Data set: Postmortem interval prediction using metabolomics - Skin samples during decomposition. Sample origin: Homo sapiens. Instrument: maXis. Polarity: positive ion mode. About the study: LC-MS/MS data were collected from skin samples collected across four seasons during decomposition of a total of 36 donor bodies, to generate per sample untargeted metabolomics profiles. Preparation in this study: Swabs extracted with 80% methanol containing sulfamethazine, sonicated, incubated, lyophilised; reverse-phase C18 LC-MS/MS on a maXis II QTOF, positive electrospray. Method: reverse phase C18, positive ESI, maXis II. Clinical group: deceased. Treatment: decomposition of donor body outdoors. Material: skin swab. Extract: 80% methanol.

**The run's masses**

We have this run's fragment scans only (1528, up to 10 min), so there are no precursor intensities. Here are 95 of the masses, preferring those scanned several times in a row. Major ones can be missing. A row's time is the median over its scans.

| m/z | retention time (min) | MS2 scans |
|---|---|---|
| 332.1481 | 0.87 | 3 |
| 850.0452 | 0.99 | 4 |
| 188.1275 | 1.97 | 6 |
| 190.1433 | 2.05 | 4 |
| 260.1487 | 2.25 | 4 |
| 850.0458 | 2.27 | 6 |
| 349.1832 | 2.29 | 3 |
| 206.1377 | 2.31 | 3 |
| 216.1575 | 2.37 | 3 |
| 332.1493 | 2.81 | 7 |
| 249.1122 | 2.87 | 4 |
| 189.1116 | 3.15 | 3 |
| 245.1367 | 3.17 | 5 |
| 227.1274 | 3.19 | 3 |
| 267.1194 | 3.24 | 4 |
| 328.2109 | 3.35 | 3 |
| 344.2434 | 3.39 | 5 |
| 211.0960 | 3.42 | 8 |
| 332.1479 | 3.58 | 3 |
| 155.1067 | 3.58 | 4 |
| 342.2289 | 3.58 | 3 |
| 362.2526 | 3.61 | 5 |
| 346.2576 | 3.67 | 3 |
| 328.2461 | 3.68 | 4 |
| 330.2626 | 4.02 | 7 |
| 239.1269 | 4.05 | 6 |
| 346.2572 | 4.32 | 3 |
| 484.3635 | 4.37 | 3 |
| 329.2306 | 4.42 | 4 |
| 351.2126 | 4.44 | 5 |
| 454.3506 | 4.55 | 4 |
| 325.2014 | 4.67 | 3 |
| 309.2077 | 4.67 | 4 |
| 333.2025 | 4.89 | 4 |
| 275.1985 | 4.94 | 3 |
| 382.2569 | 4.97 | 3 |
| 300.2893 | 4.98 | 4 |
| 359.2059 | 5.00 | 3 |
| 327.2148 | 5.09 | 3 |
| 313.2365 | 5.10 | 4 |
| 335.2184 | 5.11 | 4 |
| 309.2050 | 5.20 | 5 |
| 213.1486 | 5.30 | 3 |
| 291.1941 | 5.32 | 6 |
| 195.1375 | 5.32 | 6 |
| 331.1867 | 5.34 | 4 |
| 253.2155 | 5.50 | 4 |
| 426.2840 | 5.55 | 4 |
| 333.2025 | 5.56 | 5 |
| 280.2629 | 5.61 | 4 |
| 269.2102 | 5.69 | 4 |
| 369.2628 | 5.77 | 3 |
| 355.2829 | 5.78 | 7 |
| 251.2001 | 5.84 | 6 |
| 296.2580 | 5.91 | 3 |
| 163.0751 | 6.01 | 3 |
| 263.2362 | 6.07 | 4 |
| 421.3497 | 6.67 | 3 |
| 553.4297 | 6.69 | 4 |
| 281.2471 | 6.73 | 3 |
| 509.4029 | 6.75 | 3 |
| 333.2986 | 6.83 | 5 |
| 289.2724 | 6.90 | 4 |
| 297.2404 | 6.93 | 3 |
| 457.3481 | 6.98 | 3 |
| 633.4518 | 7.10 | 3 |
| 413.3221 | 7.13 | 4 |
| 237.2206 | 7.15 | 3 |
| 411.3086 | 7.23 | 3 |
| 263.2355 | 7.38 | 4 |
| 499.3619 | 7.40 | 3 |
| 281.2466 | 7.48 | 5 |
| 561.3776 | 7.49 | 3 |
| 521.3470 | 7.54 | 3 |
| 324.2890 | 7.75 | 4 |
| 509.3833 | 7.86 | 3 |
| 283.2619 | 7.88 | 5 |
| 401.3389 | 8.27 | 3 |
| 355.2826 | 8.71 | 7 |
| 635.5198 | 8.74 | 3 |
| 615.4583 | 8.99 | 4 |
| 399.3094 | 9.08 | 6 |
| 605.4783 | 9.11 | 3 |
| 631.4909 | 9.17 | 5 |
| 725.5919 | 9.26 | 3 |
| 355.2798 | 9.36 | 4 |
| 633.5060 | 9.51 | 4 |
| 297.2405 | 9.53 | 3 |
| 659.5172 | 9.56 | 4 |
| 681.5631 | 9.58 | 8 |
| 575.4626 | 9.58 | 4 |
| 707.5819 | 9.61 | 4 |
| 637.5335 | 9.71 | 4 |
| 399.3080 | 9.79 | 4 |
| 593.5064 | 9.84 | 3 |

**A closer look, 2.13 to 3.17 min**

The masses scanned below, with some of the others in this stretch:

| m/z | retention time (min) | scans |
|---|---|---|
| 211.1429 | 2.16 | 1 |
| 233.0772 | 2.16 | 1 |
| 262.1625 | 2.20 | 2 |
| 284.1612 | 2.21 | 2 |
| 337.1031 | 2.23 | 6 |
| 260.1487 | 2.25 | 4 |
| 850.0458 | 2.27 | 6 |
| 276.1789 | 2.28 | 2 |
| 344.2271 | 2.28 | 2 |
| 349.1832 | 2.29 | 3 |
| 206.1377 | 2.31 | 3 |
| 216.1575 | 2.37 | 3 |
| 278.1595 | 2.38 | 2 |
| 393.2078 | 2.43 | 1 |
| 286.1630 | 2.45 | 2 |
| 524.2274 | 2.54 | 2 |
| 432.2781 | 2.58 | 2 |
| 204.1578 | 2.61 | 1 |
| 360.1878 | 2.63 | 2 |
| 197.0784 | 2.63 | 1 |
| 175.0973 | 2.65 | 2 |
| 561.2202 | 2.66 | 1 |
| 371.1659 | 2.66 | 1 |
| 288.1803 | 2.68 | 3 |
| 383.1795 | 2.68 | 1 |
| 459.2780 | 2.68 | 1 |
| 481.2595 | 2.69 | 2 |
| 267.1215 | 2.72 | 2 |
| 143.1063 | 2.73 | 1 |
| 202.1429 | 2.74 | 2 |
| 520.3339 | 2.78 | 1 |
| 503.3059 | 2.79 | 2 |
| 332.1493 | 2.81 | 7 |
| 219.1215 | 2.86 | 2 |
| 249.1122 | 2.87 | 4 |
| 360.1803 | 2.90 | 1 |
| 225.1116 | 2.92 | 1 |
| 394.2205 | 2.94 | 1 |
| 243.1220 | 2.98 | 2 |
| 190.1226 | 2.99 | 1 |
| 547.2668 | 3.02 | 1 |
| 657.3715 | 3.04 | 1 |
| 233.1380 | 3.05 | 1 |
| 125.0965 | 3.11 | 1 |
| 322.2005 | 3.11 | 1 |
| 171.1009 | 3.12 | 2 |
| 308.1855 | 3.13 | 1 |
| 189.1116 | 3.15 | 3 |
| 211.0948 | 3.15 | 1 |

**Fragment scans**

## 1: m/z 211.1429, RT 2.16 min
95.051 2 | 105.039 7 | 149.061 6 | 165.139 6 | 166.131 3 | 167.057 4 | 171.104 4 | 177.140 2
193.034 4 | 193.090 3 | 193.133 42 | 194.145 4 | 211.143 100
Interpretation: C11H19N2O2+; most likely C11H18N2O2 as [M+H]+. No structure assigned. This scan alone may not settle the call.
Fragment ions:
165.139: C10H17N2+ (CH2O2 lost)
193.133: C11H17N2O+ (H2O lost)
211.143: C11H19N2O2+ (precursor)
Structure candidates for C11H18N2O2 [M+H]+, most likely first:
8-(1H-imidazol-5-yl)octanoic acid, O=C(O)CCCCCCCc1cnc[nH]1 (0.48)
something else (0.52)

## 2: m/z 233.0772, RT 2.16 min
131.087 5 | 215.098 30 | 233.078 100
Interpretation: Ion formula probably C11H14NaO4+. This ion alone may not settle the call.

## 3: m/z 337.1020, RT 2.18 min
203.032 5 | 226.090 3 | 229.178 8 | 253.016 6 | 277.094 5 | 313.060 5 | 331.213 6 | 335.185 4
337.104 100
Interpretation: Ion formula probably C18H18NaO5+. This scan alone may not settle the call.

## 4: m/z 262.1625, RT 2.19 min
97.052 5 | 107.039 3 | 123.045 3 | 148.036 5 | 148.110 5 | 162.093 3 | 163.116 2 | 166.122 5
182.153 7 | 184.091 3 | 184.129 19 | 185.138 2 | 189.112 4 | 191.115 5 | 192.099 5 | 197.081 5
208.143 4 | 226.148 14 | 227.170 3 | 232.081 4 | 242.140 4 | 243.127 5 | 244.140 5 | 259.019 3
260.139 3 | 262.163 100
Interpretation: Ion formula probably C12H24NO5+. This scan alone may not settle the call.

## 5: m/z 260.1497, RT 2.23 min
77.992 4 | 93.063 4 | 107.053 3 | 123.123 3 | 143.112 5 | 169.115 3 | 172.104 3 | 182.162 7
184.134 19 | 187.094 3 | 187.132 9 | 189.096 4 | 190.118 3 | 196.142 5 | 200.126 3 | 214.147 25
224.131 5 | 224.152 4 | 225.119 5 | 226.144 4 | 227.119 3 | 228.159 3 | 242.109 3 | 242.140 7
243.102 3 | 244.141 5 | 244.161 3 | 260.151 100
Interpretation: Ion formula probably C12H22NO5+. This scan alone may not settle the call.

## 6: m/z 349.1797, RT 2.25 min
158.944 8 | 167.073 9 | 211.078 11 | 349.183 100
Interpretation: Ion formula probably C14H30NaO8+. This ion alone may not settle the call.

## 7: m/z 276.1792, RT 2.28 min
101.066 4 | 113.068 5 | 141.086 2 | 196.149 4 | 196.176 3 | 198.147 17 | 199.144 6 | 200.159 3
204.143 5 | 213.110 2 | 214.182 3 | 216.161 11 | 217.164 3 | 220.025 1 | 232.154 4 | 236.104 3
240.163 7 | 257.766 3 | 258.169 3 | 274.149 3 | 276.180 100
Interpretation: Composition C13H26NO5+; not identified further. This scan alone may not settle the call.

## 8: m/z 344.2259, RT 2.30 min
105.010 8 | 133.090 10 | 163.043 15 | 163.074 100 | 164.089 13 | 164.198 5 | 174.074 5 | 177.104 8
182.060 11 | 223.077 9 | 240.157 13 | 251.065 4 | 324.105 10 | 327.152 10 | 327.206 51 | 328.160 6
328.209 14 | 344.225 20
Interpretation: Composition C14H34NO8+; not identified further. This scan alone may not settle the call. Some main peaks are unassigned, so the spectrum may be mixed.

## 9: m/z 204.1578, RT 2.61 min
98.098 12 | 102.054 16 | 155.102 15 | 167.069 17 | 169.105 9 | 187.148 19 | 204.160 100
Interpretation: Composition C10H22NO3+; not identified further. This scan alone may not settle the call.

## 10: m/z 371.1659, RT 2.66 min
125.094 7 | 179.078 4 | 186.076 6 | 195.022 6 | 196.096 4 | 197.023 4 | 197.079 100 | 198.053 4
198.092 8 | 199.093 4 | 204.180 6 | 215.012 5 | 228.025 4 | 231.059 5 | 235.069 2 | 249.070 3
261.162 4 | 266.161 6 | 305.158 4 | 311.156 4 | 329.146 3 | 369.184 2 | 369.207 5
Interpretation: Composition C16H28NaO8+; not identified further. This ion alone may not settle the call.
Fragment ions:
125.094: C6H14NaO+

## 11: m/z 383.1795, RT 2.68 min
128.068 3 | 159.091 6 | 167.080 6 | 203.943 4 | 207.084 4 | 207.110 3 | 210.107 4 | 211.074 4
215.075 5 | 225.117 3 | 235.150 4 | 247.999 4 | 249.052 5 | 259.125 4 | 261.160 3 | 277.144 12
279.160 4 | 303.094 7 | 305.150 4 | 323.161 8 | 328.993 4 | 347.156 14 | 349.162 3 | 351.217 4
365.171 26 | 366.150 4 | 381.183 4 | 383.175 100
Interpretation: Mass differences fit H2O to 365.171, C2H4O2 to 323.161. Candidate ion formulas, none certain: C22H27N2O2S+, score 0.12. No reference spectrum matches.

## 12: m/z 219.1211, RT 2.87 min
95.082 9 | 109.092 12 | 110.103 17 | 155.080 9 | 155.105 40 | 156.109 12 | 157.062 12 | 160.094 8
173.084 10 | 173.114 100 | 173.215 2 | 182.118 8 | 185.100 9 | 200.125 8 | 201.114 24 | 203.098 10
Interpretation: Composition C10H19O5+; not identified further. This scan alone may not settle the call.

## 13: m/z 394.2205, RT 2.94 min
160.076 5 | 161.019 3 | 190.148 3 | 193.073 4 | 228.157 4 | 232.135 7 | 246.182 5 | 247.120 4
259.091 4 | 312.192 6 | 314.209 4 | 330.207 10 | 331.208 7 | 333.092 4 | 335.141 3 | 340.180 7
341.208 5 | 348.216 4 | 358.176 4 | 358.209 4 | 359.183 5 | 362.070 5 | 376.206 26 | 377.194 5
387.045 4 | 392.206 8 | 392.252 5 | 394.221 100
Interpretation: Mass differences fit NH3 to 377.194, H2O + NH3 to 359.183, CH2O2 to 348.216, CH2O2 + H2O to 330.207. No formula scored well. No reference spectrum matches.

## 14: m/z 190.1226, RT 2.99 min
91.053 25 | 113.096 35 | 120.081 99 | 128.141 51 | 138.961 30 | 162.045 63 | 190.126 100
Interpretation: Ion formula probably C12H16NO+.
Fragment ions:
91.053: C7H7+ (C5H9NO lost)
113.096: C7H13O+ (C5H3N lost)
120.081: C8H10N+ (C4H6O lost)

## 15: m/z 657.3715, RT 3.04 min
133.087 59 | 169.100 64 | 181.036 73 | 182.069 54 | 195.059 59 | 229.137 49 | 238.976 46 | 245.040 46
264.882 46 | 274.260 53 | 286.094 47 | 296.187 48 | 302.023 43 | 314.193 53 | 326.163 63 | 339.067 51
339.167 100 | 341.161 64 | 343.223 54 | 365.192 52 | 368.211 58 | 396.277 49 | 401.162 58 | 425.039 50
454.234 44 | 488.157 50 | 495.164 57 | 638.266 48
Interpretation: Ion formula probably C28H58NaO15+. This ion alone may not settle the call.

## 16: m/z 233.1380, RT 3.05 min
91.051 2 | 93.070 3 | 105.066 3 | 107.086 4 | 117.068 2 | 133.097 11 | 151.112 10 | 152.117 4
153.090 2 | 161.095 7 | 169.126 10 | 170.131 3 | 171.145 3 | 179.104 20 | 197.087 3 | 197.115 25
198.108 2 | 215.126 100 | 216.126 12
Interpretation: C11H21O5+; most likely C11H20O5 as [M+H]+. No structure assigned.
Fragment ions:
107.086: C8H11+
151.112: C10H15O+
161.095: C11H13O+
197.115: C11H17O3+ (2 H2O lost)
215.126: C11H19O4+ (H2O lost)
Structure candidates for C11H20O5 [M+H]+, most likely first:
3-hydroxyundecanedioic acid, O=C(O)CCCCCCCC(O)CC(=O)O (0.19)
something else (0.81)

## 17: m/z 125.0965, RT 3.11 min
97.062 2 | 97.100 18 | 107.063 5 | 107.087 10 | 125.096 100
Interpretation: C8H13O+; most likely C8H12O as [M+H]+. No structure assigned.
Fragment ions:
97.100: C7H13+ (CO lost)
125.096: C8H13O+ (precursor)
Structure candidates for C8H12O [M+H]+, most likely first:
2,2-dimethyl-3-prop-1-enylcyclopropan-1-one, CC=CC1C(=O)C1(C)C (0.15)
2-methylidenecyclohexane-1-carbaldehyde, C=C1CCCCC1C=O (0.06)
2,3,5-trimethylcyclopent-3-en-1-one, CC1=CC(C)C(=O)C1C (0.05)
2,3,4-trimethylcyclopent-3-en-1-one, CC1=C(C)C(C)C(=O)C1 (0.04)
2,3,4-trimethylcyclopent-2-en-1-one, CC1=C(C)C(C)CC1=O (0.04)
something else (0.66)

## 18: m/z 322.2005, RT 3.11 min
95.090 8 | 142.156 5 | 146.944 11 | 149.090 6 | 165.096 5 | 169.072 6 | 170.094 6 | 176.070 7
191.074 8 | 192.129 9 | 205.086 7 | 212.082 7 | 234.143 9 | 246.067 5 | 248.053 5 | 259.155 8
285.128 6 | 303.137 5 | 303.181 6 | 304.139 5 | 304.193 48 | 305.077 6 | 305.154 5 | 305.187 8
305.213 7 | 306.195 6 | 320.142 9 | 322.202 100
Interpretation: Ion formula probably C18H28NO4+.

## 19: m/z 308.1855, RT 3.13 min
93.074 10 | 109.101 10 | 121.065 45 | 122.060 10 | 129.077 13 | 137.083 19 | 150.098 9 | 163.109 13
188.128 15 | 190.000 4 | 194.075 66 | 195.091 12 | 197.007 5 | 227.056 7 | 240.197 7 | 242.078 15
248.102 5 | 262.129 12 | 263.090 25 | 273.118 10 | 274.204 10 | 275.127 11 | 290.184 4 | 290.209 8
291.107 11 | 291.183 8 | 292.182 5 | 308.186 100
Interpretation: Ion formula probably C17H26NO4+. This scan alone may not settle the call.

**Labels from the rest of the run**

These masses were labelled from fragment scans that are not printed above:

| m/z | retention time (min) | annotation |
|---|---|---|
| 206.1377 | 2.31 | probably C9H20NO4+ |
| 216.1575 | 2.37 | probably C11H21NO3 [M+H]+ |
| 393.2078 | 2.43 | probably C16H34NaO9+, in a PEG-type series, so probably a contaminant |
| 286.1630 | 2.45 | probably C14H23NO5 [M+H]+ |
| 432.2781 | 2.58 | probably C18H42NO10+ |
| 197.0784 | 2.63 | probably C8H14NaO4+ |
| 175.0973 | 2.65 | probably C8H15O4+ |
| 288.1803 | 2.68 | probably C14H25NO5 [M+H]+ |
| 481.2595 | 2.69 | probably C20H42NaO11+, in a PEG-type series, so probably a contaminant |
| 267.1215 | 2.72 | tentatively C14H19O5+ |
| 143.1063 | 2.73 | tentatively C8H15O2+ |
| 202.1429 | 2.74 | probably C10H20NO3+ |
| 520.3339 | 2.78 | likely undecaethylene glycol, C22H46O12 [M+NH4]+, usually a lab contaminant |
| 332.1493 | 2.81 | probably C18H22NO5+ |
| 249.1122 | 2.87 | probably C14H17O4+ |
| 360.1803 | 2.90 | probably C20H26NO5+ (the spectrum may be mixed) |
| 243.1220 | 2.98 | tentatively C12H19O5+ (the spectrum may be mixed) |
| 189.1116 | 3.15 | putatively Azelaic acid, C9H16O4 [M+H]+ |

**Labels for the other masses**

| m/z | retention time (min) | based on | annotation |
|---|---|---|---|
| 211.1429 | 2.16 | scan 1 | probably C11H18N2O2 [M+H]+ |
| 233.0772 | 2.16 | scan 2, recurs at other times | tentatively C11H14NaO4+ (perhaps background, or a peak's tail) |
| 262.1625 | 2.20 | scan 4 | tentatively C12H24NO5+ |
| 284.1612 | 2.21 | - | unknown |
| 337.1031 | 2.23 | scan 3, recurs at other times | tentatively C18H18NaO5+ (perhaps background, or a peak's tail) |
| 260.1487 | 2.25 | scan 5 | tentatively C12H22NO5+ |
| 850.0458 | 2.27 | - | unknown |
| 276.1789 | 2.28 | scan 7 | probably C13H26NO5+ |
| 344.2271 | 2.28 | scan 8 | probably C14H34NO8+ (the spectrum may be mixed) |
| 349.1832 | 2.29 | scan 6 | tentatively C14H30NaO8+, in a PEG-type series, so probably a contaminant |
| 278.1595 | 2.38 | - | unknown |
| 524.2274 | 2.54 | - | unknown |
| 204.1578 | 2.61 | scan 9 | probably C10H22NO3+ |
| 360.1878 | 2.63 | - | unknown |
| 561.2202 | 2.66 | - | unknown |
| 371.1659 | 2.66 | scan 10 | probably C16H28NaO8+ |
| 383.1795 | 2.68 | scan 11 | unknown |
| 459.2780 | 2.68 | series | likely an ethoxylated polymer, one of a series with steps of C2H4O |
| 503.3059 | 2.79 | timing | probably [M+H]+ of the molecule that gives 520.3339 (likely undecaethylene glycol), usually a lab contaminant |
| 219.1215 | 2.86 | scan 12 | probably C10H19O5+ |
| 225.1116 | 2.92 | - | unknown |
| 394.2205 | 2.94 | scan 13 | unknown |
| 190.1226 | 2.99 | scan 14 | tentatively C12H16NO+ |
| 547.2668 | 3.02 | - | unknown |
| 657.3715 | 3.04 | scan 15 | tentatively C28H58NaO15+ |
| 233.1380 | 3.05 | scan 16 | probably C11H20O5 [M+H]+ |
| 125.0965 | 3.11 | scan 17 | probably C8H12O [M+H]+ |
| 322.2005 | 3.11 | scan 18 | tentatively C18H28NO4+ |
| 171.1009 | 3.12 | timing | probably [M+H-H2O]+ of the molecule that gives 189.1116 (putatively Azelaic acid) |
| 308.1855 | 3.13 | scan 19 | tentatively C17H26NO4+ |
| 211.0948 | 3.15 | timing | probably [M+Na]+ of the molecule that gives 189.1116 (putatively Azelaic acid) |

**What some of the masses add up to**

- At 2.78 min, 2 masses probably come from one molecule, likely undecaethylene glycol (C22H46O12), usually a lab contaminant: 520.3339 [M+NH4]+ and 503.3059 [M+H]+.
- At 3.15 min, 3 masses probably come from one molecule, putatively Azelaic acid (C9H16O4): 189.1116 [M+H]+, 211.0948 [M+Na]+ and 171.1009 [M+H-H2O]+.